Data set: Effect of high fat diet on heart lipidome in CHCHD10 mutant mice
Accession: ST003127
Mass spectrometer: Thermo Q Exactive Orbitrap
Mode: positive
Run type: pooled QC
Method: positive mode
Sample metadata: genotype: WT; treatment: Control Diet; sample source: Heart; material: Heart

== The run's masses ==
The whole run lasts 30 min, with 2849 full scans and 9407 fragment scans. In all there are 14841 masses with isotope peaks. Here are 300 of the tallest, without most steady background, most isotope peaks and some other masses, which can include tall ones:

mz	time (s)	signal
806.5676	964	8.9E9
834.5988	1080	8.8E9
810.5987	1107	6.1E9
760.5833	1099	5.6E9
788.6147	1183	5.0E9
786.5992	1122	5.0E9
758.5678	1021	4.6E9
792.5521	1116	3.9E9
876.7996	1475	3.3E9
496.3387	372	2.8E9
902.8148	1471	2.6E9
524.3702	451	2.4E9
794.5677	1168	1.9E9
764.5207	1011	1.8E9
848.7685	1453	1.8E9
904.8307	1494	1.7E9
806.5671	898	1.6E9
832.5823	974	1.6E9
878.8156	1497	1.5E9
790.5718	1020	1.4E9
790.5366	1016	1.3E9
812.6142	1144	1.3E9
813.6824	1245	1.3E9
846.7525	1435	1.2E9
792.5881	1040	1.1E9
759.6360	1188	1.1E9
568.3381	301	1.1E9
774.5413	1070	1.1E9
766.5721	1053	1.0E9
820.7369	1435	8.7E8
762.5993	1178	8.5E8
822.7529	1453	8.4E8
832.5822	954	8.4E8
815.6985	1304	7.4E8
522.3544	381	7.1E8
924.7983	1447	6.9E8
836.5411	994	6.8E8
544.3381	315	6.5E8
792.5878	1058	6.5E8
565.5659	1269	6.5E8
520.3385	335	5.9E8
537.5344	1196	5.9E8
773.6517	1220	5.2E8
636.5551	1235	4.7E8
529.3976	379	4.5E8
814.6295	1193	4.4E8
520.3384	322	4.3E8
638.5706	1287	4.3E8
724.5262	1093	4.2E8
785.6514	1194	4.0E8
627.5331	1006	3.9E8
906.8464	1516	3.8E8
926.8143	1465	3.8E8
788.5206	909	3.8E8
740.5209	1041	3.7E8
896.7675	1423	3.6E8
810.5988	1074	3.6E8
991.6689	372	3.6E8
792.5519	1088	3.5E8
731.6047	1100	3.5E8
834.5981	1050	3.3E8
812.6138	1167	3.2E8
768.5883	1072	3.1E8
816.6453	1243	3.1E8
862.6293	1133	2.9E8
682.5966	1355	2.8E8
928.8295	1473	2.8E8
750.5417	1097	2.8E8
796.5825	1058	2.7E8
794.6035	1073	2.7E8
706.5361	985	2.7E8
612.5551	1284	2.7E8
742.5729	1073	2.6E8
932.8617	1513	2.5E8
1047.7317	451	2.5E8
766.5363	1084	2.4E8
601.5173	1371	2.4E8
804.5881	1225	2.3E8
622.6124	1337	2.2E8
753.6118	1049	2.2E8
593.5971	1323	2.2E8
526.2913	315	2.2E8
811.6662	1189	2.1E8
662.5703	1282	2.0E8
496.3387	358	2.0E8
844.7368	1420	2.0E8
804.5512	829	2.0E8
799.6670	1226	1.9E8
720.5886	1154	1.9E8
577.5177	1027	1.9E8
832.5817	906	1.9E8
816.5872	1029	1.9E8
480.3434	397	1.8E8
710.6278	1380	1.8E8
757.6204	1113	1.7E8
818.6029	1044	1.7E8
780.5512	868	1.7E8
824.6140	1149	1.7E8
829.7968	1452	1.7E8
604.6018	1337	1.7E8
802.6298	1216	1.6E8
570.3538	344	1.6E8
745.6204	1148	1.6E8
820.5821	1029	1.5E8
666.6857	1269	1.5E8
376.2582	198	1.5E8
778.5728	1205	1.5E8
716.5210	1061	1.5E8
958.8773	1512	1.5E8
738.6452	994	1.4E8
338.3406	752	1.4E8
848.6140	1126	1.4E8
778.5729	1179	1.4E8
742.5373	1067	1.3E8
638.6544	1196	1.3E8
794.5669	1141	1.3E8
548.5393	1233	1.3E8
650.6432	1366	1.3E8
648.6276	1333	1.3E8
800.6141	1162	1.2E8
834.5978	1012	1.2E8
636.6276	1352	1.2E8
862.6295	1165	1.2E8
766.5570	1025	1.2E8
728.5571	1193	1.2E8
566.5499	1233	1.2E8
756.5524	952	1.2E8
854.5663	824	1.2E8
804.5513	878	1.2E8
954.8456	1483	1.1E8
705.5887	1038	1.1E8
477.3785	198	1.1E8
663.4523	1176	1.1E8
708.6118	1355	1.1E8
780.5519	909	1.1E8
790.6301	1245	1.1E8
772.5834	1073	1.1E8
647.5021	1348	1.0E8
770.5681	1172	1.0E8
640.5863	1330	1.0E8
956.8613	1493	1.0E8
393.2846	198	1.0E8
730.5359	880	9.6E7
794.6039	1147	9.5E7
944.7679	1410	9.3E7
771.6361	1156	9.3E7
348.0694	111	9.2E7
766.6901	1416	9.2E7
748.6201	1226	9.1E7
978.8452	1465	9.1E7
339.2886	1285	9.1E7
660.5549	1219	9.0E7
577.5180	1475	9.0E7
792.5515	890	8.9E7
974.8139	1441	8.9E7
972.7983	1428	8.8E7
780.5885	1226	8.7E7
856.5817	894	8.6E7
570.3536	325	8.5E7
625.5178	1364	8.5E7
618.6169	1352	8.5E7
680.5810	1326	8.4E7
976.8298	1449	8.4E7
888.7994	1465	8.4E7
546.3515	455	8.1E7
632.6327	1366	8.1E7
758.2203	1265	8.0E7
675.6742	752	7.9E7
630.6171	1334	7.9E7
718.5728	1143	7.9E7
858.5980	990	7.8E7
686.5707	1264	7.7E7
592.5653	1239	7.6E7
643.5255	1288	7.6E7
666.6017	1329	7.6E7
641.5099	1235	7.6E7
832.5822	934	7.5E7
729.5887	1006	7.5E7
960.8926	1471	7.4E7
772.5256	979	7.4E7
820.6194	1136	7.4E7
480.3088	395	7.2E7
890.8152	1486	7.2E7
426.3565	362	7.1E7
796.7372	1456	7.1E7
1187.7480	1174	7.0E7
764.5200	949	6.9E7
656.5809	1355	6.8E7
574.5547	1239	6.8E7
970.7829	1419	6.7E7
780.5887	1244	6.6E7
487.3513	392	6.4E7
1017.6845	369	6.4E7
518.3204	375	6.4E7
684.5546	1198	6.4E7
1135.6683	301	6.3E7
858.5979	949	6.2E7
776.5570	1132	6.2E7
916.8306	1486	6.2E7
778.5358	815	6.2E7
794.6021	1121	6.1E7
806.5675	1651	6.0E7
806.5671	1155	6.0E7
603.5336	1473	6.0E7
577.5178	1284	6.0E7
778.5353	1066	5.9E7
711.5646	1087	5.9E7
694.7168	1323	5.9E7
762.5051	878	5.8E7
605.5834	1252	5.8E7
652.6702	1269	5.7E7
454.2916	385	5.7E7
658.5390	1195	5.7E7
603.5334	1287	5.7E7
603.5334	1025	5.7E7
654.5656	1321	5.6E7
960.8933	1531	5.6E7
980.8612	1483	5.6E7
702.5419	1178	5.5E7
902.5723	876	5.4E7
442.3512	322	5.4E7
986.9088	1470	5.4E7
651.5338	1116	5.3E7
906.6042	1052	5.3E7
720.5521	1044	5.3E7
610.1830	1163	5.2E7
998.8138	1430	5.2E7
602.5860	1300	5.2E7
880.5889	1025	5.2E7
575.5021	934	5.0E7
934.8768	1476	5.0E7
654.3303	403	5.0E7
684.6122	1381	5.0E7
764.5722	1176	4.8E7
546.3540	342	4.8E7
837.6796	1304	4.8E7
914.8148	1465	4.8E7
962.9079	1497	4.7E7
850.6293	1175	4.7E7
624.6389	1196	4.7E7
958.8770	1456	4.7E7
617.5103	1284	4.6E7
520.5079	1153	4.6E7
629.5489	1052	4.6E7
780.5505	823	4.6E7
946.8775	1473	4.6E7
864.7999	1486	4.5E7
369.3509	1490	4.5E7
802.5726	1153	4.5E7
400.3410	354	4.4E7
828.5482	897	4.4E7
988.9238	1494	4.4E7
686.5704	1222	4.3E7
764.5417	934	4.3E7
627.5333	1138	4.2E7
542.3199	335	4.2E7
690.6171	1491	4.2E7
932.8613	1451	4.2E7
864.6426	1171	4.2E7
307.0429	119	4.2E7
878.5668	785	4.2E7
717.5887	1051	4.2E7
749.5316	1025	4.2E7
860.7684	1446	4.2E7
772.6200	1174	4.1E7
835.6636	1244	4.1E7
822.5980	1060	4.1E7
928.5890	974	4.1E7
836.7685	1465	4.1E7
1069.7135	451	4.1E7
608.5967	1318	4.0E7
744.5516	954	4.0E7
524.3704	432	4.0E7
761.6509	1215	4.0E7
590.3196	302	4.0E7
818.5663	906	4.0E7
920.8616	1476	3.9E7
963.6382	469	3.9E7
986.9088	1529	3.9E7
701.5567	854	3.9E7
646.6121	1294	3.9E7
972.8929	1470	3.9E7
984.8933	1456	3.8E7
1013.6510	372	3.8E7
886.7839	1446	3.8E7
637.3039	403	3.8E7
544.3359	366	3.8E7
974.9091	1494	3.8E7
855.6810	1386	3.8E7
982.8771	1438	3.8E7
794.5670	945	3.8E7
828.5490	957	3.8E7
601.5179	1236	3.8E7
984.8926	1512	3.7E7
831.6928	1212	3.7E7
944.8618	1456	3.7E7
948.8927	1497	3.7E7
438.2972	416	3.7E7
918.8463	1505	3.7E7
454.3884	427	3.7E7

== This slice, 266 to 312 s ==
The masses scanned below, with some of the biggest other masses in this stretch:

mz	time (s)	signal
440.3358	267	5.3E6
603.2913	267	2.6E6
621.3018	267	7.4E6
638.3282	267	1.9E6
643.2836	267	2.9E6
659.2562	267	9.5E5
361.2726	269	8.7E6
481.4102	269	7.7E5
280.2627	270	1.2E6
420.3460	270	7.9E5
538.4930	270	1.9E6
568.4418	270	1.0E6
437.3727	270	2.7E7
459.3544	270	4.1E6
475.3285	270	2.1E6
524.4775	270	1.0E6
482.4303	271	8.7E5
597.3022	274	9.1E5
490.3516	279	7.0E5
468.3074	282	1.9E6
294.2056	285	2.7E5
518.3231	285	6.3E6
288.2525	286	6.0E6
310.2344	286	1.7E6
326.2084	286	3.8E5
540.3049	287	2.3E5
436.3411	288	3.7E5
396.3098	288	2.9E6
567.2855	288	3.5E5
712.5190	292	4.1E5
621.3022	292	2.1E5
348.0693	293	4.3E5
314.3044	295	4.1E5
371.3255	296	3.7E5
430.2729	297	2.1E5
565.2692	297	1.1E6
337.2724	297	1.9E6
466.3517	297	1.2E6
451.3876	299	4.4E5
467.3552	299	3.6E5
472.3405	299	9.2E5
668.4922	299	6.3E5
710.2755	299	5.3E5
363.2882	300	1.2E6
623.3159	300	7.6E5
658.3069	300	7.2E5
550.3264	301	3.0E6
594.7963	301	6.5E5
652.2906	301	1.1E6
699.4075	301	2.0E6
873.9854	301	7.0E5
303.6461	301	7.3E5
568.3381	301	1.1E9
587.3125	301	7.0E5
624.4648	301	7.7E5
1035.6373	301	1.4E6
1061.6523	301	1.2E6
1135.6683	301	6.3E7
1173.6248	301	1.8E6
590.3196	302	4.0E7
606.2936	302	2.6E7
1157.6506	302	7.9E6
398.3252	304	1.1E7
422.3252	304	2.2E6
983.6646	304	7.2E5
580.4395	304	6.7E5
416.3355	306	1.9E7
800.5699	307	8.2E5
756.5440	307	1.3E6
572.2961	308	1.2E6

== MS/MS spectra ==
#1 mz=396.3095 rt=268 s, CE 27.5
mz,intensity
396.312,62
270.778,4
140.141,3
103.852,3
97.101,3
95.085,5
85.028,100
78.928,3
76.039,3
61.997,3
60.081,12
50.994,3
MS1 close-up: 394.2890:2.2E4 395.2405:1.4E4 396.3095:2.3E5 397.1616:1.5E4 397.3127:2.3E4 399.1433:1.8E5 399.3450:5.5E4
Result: The ion is C23H42NO4+. Likely class: Fatty Acyls.
Annotated peaks: 396.312 precursor; 95.085 C7H11+; 85.028 C4H5O2+; 60.081 C3H10N+

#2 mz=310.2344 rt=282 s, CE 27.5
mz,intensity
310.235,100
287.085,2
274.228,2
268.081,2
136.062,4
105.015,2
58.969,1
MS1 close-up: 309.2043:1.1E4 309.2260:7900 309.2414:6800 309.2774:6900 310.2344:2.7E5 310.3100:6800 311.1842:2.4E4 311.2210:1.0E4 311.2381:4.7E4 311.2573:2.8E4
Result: The ion is C16H33NNaO3+. Another ion of the same compound would help confirm this.

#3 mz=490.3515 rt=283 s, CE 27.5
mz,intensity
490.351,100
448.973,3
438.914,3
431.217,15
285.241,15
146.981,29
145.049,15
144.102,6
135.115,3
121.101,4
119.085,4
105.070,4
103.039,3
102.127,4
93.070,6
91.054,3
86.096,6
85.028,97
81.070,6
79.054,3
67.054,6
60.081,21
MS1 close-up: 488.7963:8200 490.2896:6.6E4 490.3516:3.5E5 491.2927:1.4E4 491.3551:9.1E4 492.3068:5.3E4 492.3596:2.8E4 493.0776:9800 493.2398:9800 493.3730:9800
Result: A weak lead: CAR 22:5;O, C29H47NO5, [M+H]+.
Annotated peaks: 490.351 precursor; 285.241 C17H33O3+; 145.049 C6H9O4+; 144.102 C7H14NO2+; 119.085 C9H11+; 105.070 C8H9+; 102.127 C6H16N+; 93.070 C7H9+; 86.096 C5H12N+; 85.028 C4H5O2+; 81.070 C6H9+; 67.054 C5H7+; 60.081 C3H10N+

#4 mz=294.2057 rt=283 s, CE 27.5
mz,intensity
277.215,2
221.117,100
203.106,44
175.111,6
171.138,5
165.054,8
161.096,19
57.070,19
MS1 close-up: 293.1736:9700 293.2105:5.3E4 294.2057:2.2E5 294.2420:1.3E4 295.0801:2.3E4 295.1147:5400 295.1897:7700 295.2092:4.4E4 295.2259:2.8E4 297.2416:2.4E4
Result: The ion is C17H28NO3+. Likely class: Benzene and substituted derivatives.
Annotated peaks: 221.117 C13H17O3+ (C4H11N lost); 175.111 C12H15O+ (C5H13NO2 lost); 171.138 C10H19O2+ (C7H9NO lost); 165.054 C9H9O3+ (C8H19N lost); 161.096 C11H13O+ (C6H15NO2 lost); 57.070 C4H9+

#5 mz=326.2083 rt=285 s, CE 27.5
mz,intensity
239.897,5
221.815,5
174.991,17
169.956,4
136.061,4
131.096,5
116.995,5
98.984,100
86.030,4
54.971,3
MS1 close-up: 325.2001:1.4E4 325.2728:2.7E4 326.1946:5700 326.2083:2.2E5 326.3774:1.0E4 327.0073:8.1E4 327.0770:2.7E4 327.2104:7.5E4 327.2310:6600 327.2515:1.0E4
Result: Elutes with scan 2, and together they fit one molecule, C16H33NO3, as [M+Na]+ there and [M+K]+ here. [M+K]+ of C16H33NO3: Lauryl diethanolamide, CCCCCCCCCCCC(=O)N(CCO)CCO, or an isomer much like it. Likely class: Fatty Acyls. Another ion of the same compound would help confirm this.
Annotated peaks: 116.995 C2H6KO3+; 98.984 C2H4KO2+

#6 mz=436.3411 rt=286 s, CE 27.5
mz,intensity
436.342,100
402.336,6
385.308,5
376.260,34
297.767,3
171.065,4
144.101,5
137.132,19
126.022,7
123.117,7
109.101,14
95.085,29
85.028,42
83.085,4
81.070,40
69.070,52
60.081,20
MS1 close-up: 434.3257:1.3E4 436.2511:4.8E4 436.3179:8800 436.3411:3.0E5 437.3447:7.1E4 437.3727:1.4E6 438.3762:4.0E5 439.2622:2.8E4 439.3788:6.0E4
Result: The ion is C26H46NO4+.
Annotated peaks: 436.342 precursor; 376.260 C23H36O4+•; 171.065 C8H11O4+; 144.101 C7H14NO2+; 137.132 C10H17+; 123.117 C9H15+; 109.101 C8H13+; 95.085 C7H11+; 85.028 C4H5O2+; 83.085 C6H11+; 81.070 C6H9+; 69.070 C5H9+; 60.081 C3H10N+

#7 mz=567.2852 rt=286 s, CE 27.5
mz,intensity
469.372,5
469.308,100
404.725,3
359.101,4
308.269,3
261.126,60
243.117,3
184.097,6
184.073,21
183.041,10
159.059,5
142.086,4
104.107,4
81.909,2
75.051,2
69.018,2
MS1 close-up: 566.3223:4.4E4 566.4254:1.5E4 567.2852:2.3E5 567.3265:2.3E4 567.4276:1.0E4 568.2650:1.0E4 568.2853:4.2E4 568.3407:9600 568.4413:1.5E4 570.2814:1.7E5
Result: Likely formula C25H47N2O8PS ([M+H]+, ion C25H48N2O8PS+). Likely class: Carboxylic acids and derivatives.
Annotated peaks: 469.308 C25H45N2O4S+ (H3PO4 lost); 261.126 C11H21N2O3S+; 184.097 C9H14NO3+; 159.059 C6H11N2OS+

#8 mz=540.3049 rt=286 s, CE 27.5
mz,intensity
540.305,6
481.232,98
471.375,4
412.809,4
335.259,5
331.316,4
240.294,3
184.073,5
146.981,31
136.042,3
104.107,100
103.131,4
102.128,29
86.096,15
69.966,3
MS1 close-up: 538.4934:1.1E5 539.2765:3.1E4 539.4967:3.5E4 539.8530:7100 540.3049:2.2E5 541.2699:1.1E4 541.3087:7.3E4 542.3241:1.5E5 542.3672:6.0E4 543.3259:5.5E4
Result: Likely formula C26H48NO7P ([M+Na]+, ion C26H48NNaO7P+). Likely class: Glycerophospholipids.
Annotated peaks: 540.305 precursor; 481.232 C23H39NaO7P+ (C3H9N lost); 335.259 C21H35O3+; 146.981 C2H5NaO4P+; 104.107 C5H14NO+; 102.128 C6H16N+; 86.096 C5H12N+

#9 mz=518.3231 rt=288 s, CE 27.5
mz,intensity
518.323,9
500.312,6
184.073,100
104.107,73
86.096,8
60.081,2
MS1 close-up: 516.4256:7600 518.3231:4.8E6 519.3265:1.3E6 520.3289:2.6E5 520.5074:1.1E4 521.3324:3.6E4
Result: Elutes with scan 8, and together they fit one molecule, C26H48NO7P, as [M+Na]+ there and [M+H]+ here. Lipid: LPC 18:3 (C26H48NO7P, [M+H]+).
Annotated peaks: 518.323 precursor; 500.312 C26H47NO6P+ (H2O lost); 104.107 C5H14NO+; 86.096 C5H12N+

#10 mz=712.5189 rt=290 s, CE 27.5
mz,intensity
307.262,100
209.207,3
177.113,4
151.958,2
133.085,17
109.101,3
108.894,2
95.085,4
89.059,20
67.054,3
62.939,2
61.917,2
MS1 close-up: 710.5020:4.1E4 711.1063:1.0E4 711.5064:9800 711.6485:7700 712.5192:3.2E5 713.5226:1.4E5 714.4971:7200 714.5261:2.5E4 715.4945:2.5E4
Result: Likely formula C36H70O12 ([M+NH4]+, ion C36H74NO12+).
Annotated peaks: 307.262 C20H35O2+; 133.085 C6H13O3+; 89.059 C4H9O2+
Chance of each structure for C36H70O12 [M+NH4]+: CCCCCCC(O)CC=CCCCCCCCC(=O)OCCOCCOCCOCCOCCOCCOCCOCCOCCO (in silico) 0.16; something else 0.84

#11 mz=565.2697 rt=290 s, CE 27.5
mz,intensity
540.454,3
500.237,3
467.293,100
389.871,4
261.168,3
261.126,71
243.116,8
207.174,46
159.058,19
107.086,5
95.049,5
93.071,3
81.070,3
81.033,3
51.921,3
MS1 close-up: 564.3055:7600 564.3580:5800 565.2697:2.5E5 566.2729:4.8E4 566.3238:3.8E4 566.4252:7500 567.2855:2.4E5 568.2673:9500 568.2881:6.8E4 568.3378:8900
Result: Losses from the precursor: H3PO4 to 467.293. Fragments with one fitting formula: 95.049 C6H7O+.

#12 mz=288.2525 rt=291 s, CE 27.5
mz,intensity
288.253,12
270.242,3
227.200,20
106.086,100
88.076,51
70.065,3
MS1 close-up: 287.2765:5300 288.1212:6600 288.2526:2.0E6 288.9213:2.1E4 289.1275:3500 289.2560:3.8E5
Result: Comes out with scan 5, and together they fit one molecule, C16H33NO3, as [M+K]+ there and [M+H]+ here. C16H33NO3, seen as [M+H]+. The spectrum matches Lauryl diethanolamide, CCCCCCCCCCCC(=O)N(CCO)CCO (MSI level 2). Branching and double-bond position are not determined by this spectrum.
Annotated peaks: 288.253 precursor; 270.242 C16H32NO2+ (H2O lost); 227.200 C14H27O2+ (C2H7NO lost); 106.086 C4H12NO2+ (C12H22O lost); 88.076 C4H10NO+; 70.065 C4H8N+

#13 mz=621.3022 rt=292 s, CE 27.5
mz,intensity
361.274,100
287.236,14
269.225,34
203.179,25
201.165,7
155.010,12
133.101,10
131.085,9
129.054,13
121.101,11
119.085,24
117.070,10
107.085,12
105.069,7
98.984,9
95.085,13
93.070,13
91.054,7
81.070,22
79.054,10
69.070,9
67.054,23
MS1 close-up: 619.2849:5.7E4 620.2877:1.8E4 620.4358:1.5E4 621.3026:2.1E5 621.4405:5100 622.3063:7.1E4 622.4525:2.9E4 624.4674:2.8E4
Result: A weak lead: LPI 20:4, C29H49O12P, [M+H]+.
Annotated peaks: 361.274 C23H37O3+; 287.236 C20H31O+; 269.225 C20H29+; 203.179 C15H23+; 155.010 C3H8O5P+; 133.101 C10H13+; 131.085 C10H11+; 129.054 C6H9O3+; 121.101 C9H13+; 119.085 C9H11+; 117.070 C9H9+; 107.085 C8H11+; 105.069 C8H9+; 98.984 H4O4P+; 95.085 C7H11+; 93.070 C7H9+; 91.054 C7H7+; 81.070 C6H9+; 79.054 C6H7+; 69.070 C5H9+; 67.054 C5H7+

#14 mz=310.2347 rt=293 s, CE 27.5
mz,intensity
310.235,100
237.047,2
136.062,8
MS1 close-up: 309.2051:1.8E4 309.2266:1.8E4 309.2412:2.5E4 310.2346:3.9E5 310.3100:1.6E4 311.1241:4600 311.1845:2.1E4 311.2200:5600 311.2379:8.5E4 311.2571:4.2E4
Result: Appears at about the same time as scan 5, and the two masses fit one molecule, C16H33NO3, as [M+K]+ there and [M+Na]+ here. That would make the ion C16H33NNaO3+.

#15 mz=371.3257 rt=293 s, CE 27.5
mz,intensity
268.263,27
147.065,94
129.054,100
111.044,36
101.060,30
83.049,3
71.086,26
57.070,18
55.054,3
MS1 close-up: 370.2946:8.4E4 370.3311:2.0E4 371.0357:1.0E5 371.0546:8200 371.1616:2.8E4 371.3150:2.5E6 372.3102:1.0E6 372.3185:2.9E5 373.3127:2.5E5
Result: Ion formula probably C21H43N2O3+. The call may need more than this one scan. The spectrum may be mixed.
Annotated peaks: 268.263 C17H34NO+ (C4H9NO2 lost); 129.054 C6H9O3+; 111.044 C6H7O2+; 101.060 C5H9O2+; 71.086 C5H11+; 57.070 C4H9+

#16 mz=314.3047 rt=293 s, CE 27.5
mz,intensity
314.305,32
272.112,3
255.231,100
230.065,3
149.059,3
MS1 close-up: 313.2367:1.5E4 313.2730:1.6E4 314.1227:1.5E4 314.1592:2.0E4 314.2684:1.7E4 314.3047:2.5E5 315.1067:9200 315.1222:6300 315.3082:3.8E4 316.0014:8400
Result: Likely formula C19H40NO2 ([M]+, ion C19H40NO2+). Likely class: Organonitrogen compounds.
Annotated peaks: 314.305 precursor; 255.231 C16H31O2+ (C3H9N lost)
Chance of each structure for C19H40NO2 [M]+: trimethyl(2-tetradecanoyloxyethyl)azanium, CCCCCCCCCCCCCC(=O)OCC[N+](C)(C)C 0.49; something else 0.51

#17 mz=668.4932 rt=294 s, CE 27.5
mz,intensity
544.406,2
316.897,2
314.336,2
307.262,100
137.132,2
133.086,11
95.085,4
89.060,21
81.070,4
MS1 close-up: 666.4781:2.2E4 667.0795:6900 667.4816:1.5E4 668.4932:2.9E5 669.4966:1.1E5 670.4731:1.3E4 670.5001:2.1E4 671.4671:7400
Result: Likely formula C34H66O11 ([M+NH4]+, ion C34H70NO11+).
Annotated peaks: 307.262 C20H35O2+; 133.086 C6H13O3+; 95.085 C7H11+; 89.060 C4H9O2+
Chance of each structure for C34H66O11 [M+NH4]+: CCCCCCC(O)CC=CCCCCCCCC(=O)OCCOCCOCCOCCOCCOCCOCCOCCO (in silico) 0.12; something else 0.88

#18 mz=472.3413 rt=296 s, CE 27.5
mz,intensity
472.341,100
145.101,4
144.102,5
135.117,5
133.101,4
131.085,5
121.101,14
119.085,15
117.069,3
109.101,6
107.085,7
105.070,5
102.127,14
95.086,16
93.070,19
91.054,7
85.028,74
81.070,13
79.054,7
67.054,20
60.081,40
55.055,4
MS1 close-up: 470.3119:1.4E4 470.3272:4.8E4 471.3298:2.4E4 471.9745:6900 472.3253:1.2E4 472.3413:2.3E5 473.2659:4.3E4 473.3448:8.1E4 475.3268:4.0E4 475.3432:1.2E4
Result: The ion is C29H46NO4+.
Annotated peaks: 472.341 precursor; 145.101 C11H13+; 144.102 C7H14NO2+; 135.117 C10H15+; 133.101 C10H13+; 131.085 C10H11+; 121.101 C9H13+; 119.085 C9H11+; 117.069 C9H9+; 109.101 C8H13+; 107.085 C8H11+; 105.070 C8H9+; 102.127 C6H16N+; 95.086 C7H11+; 93.070 C7H9+; 91.054 C7H7+; 85.028 C4H5O2+; 81.070 C6H9+; 79.054 C6H7+; 67.054 C5H7+; 60.081 C3H10N+; 55.055 C4H7+

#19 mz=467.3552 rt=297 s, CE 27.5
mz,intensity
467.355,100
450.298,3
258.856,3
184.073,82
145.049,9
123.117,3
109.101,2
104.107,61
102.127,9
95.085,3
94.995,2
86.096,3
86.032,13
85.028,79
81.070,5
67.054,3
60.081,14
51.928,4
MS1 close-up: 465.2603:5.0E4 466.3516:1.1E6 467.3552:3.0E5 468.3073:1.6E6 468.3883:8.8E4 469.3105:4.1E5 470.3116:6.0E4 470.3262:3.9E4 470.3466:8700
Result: Fragments with one fitting formula: 104.107 C5H14NO+, 102.127 C6H16N+, 85.028 C4H5O2+, 81.070 C6H9+, 60.081 C3H10N+. Possible markers: 104.107 (choline), 85.028 (the acylcarnitine marker).

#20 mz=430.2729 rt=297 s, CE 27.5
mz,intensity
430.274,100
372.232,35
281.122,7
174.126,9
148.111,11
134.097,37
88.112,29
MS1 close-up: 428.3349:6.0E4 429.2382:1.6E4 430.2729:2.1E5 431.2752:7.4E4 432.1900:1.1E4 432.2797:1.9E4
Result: Ion formula probably C29H36NO2+.
Annotated peaks: 430.274 precursor; 372.232 C26H30NO+ (C3H6O lost); 148.111 C10H14N+; 134.097 C9H12N+; 88.112 C5H14N+

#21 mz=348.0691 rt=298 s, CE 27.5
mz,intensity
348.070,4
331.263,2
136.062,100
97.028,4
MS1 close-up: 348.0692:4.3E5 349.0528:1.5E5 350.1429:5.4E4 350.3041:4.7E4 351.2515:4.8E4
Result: [M+H]+ of C10H14N5O7P; a weak lead is adenosine 5'-monophosphate, Nc1ncnc2c1ncn2C1OC(COP(=O)(O)O)C(O)C1O or something close to it.
Annotated peaks: 348.070 precursor; 136.062 C5H6N5+; 97.028 C5H5O2+
Chance of each structure for C10H14N5O7P [M+H]+: adenosine 5'-monophosphate, Nc1ncnc2c1ncn2C1OC(COP(=O)(O)O)C(O)C1O 0.47; 2'-Adenylic acid, Nc1ncnc2c1ncn2C1OC(CO)C(O)C1OP(=O)(O)O 0.06; Alpha-adenosine monophosphate, Nc1ncnc2ncn(C3OC(COP(=O)(O)O)C(O)C3O)c12 0.04; 3'-AMP, Nc1ncnc2c1ncn2C1OC(CO)C(OP(=O)(O)O)C1O 0.04; something else 0.39

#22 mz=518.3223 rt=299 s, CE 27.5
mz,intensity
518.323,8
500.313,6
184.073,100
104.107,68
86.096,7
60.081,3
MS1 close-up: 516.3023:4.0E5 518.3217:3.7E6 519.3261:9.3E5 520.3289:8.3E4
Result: This mass peaks at the same time as that of scan 8, and the two masses fit one molecule, C26H48NO7P, as [M+Na]+ there and [M+H]+ here. [M+H]+ of LPC 18:3, C26H48NO7P (rule-based lipid annotation).
Annotated peaks: 518.323 precursor; 500.313 C26H47NO6P+ (H2O lost); 104.107 C5H14NO+; 86.096 C5H12N+

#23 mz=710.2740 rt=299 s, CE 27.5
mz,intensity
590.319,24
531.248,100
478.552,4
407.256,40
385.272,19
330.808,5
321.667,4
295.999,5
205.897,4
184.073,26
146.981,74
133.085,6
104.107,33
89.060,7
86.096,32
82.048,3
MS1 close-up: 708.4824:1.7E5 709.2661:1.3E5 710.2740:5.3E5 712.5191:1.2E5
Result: Fragments with one fitting formula: 133.085 C6H13O3+, 104.107 C5H14NO+, 89.060 C4H9O2+, 86.096 C5H12N+. Possible markers: 104.107 (choline).

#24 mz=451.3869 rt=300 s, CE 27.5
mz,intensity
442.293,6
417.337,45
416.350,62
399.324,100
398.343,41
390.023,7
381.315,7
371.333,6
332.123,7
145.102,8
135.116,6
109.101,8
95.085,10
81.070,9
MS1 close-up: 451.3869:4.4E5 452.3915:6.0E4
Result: Candidate ion formulas, none certain: C27H51N2O3+ 0.08. Losses from the precursor: H2O + NH3 to 416.350. Fragments with one fitting formula: 135.116 C10H15+, 109.101 C8H13+, 95.085 C7H11+, 81.070 C6H9+.

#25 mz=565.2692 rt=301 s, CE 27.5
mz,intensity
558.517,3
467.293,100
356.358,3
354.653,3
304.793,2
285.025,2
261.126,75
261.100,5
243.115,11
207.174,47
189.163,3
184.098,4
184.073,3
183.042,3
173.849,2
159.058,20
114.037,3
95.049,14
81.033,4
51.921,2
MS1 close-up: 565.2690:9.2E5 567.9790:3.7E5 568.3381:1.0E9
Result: Losses from the precursor: H3PO4 to 467.293. Fragments with one fitting formula: 95.049 C6H7O+.

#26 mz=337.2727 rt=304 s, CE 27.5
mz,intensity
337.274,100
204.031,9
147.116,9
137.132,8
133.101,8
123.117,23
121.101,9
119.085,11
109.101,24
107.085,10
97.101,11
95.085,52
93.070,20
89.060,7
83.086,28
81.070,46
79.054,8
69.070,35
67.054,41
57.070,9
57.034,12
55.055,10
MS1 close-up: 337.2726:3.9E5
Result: [M+H-H2O]+ of MG 18:2, C21H38O4.
Annotated peaks: 337.274 precursor; 147.116 C11H15+ (C10H22O3 lost); 137.132 C10H17+; 133.101 C10H13+; 123.117 C9H15+; 121.101 C9H13+; 119.085 C9H11+; 109.101 C8H13+; 107.085 C8H11+; 97.101 C7H13+; 95.085 C7H11+; 93.070 C7H9+; 83.086 C6H11+; 81.070 C6H9+; 79.054 C6H7+; 69.070 C5H9+; 67.054 C5H7+; 57.070 C4H9+; 57.034 C3H5O+; 55.055 C4H7+

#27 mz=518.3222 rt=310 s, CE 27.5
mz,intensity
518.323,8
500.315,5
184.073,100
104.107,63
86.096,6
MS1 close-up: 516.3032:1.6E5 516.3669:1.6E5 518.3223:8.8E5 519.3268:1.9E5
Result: This mass peaks at the same time as that of scan 8, and the two masses fit one molecule, C26H48NO7P, as [M+Na]+ there and [M+H]+ here. Fragments are those of a lysophosphatidylcholine. Mass fits LPC 18:3, C26H48NO7P, as [M+H]+.
Annotated peaks: 518.323 precursor; 500.315 C26H47NO6P+ (H2O lost); 104.107 C5H14NO+; 86.096 C5H12N+

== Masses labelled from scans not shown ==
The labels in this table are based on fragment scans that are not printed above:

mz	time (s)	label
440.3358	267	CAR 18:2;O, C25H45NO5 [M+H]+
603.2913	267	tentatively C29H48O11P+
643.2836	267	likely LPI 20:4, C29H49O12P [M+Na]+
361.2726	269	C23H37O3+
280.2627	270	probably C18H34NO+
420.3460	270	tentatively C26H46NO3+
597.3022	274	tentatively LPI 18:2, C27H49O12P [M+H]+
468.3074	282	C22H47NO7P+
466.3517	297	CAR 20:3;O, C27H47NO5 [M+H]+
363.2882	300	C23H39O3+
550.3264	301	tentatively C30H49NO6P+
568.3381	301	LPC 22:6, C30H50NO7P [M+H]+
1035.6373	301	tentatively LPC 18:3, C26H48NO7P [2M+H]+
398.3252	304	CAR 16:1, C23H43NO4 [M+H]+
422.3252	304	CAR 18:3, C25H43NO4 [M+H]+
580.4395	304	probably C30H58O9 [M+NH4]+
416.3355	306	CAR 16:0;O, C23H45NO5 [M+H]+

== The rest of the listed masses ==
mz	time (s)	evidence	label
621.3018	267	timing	probably [M+H]+ of the molecule that gives 643.2836 (likely LPI 20:4)
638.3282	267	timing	probably [M+NH4]+ of the molecule that gives 643.2836 (likely LPI 20:4)
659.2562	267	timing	probably [M+K]+ of the molecule that gives 643.2836 (likely LPI 20:4)
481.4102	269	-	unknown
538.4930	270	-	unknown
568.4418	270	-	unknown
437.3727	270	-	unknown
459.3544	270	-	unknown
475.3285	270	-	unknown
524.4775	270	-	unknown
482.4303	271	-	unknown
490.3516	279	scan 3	tentatively CAR 22:5;O, C29H47NO5 [M+H]+
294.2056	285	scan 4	C17H28NO3+
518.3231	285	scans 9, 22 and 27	LPC 18:3, C26H48NO7P [M+H]+
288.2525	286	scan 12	putatively Lauryl diethanolamide or an isomer, C16H33NO3 [M+H]+, usually a lab contaminant
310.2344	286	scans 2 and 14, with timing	probably [M+Na]+ of the molecule that gives 288.2525 (putatively Lauryl diethanolamide or an isomer), usually a lab contaminant
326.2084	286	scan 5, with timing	probably [M+K]+ of the molecule that gives 288.2525 (putatively Lauryl diethanolamide or an isomer), usually a lab contaminant
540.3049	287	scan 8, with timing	probably [M+Na]+ of the molecule that gives 518.3231 (LPC 18:3)
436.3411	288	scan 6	C26H46NO4+
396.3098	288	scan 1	C23H42NO4+
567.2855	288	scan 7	probably C25H47N2O8PS [M+H]+
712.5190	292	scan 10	probably C36H70O12 [M+NH4]+
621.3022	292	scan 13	tentatively LPI 20:4, C29H49O12P [M+H]+
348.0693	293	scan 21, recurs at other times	tentatively adenosine 5'-monophosphate or an isomer, C10H14N5O7P [M+H]+ (perhaps background, or a peak's tail)
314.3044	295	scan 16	probably C19H40NO2 [M]+
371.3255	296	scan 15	tentatively C21H43N2O3+ (the spectrum may be mixed)
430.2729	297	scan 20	tentatively C29H36NO2+
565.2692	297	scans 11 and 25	unknown
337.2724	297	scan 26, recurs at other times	MG 18:2, C21H38O4 [M+H-H2O]+ (perhaps background, or a peak's tail)
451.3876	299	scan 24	unknown
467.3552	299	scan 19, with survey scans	probably an isotope peak of 466.3517
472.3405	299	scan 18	C29H46NO4+
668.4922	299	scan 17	probably C34H66O11 [M+NH4]+
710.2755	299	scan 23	unknown
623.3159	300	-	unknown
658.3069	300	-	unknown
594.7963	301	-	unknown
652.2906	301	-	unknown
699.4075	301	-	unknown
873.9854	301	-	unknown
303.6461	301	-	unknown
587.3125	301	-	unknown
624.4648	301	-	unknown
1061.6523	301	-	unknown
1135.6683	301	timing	probably [2M+H]+ of the molecule that gives 568.3381 (LPC 22:6)
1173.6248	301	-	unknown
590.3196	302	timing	probably [M+Na]+ of the molecule that gives 568.3381 (LPC 22:6)
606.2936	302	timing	probably [M+K]+ of the molecule that gives 568.3381 (LPC 22:6)
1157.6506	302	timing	probably [2M+Na]+ of the molecule that gives 568.3381 (LPC 22:6)
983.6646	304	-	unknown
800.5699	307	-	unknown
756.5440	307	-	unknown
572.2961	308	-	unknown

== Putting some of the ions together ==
- At 267 s, 4 masses probably come from one molecule, likely LPI 20:4 (C29H49O12P): 643.2836 [M+Na]+, 621.3018 [M+H]+, 638.3282 [M+NH4]+ and 659.2562 [M+K]+.
- At 285 s, 2 masses probably come from one molecule, LPC 18:3 (C26H48NO7P): 518.3231 [M+H]+ and 540.3049 [M+Na]+.
- At 286 s, 3 masses probably come from one molecule, putatively Lauryl diethanolamide or an isomer (C16H33NO3), usually a lab contaminant: 288.2525 [M+H]+, 310.2344 [M+Na]+ and 326.2084 [M+K]+.
- At 301 s, 5 masses probably come from one molecule, LPC 22:6 (C30H50NO7P): 568.3381 [M+H]+, 590.3196 [M+Na]+, 606.2936 [M+K]+, 1135.6683 [2M+H]+ and 1157.6506 [2M+Na]+.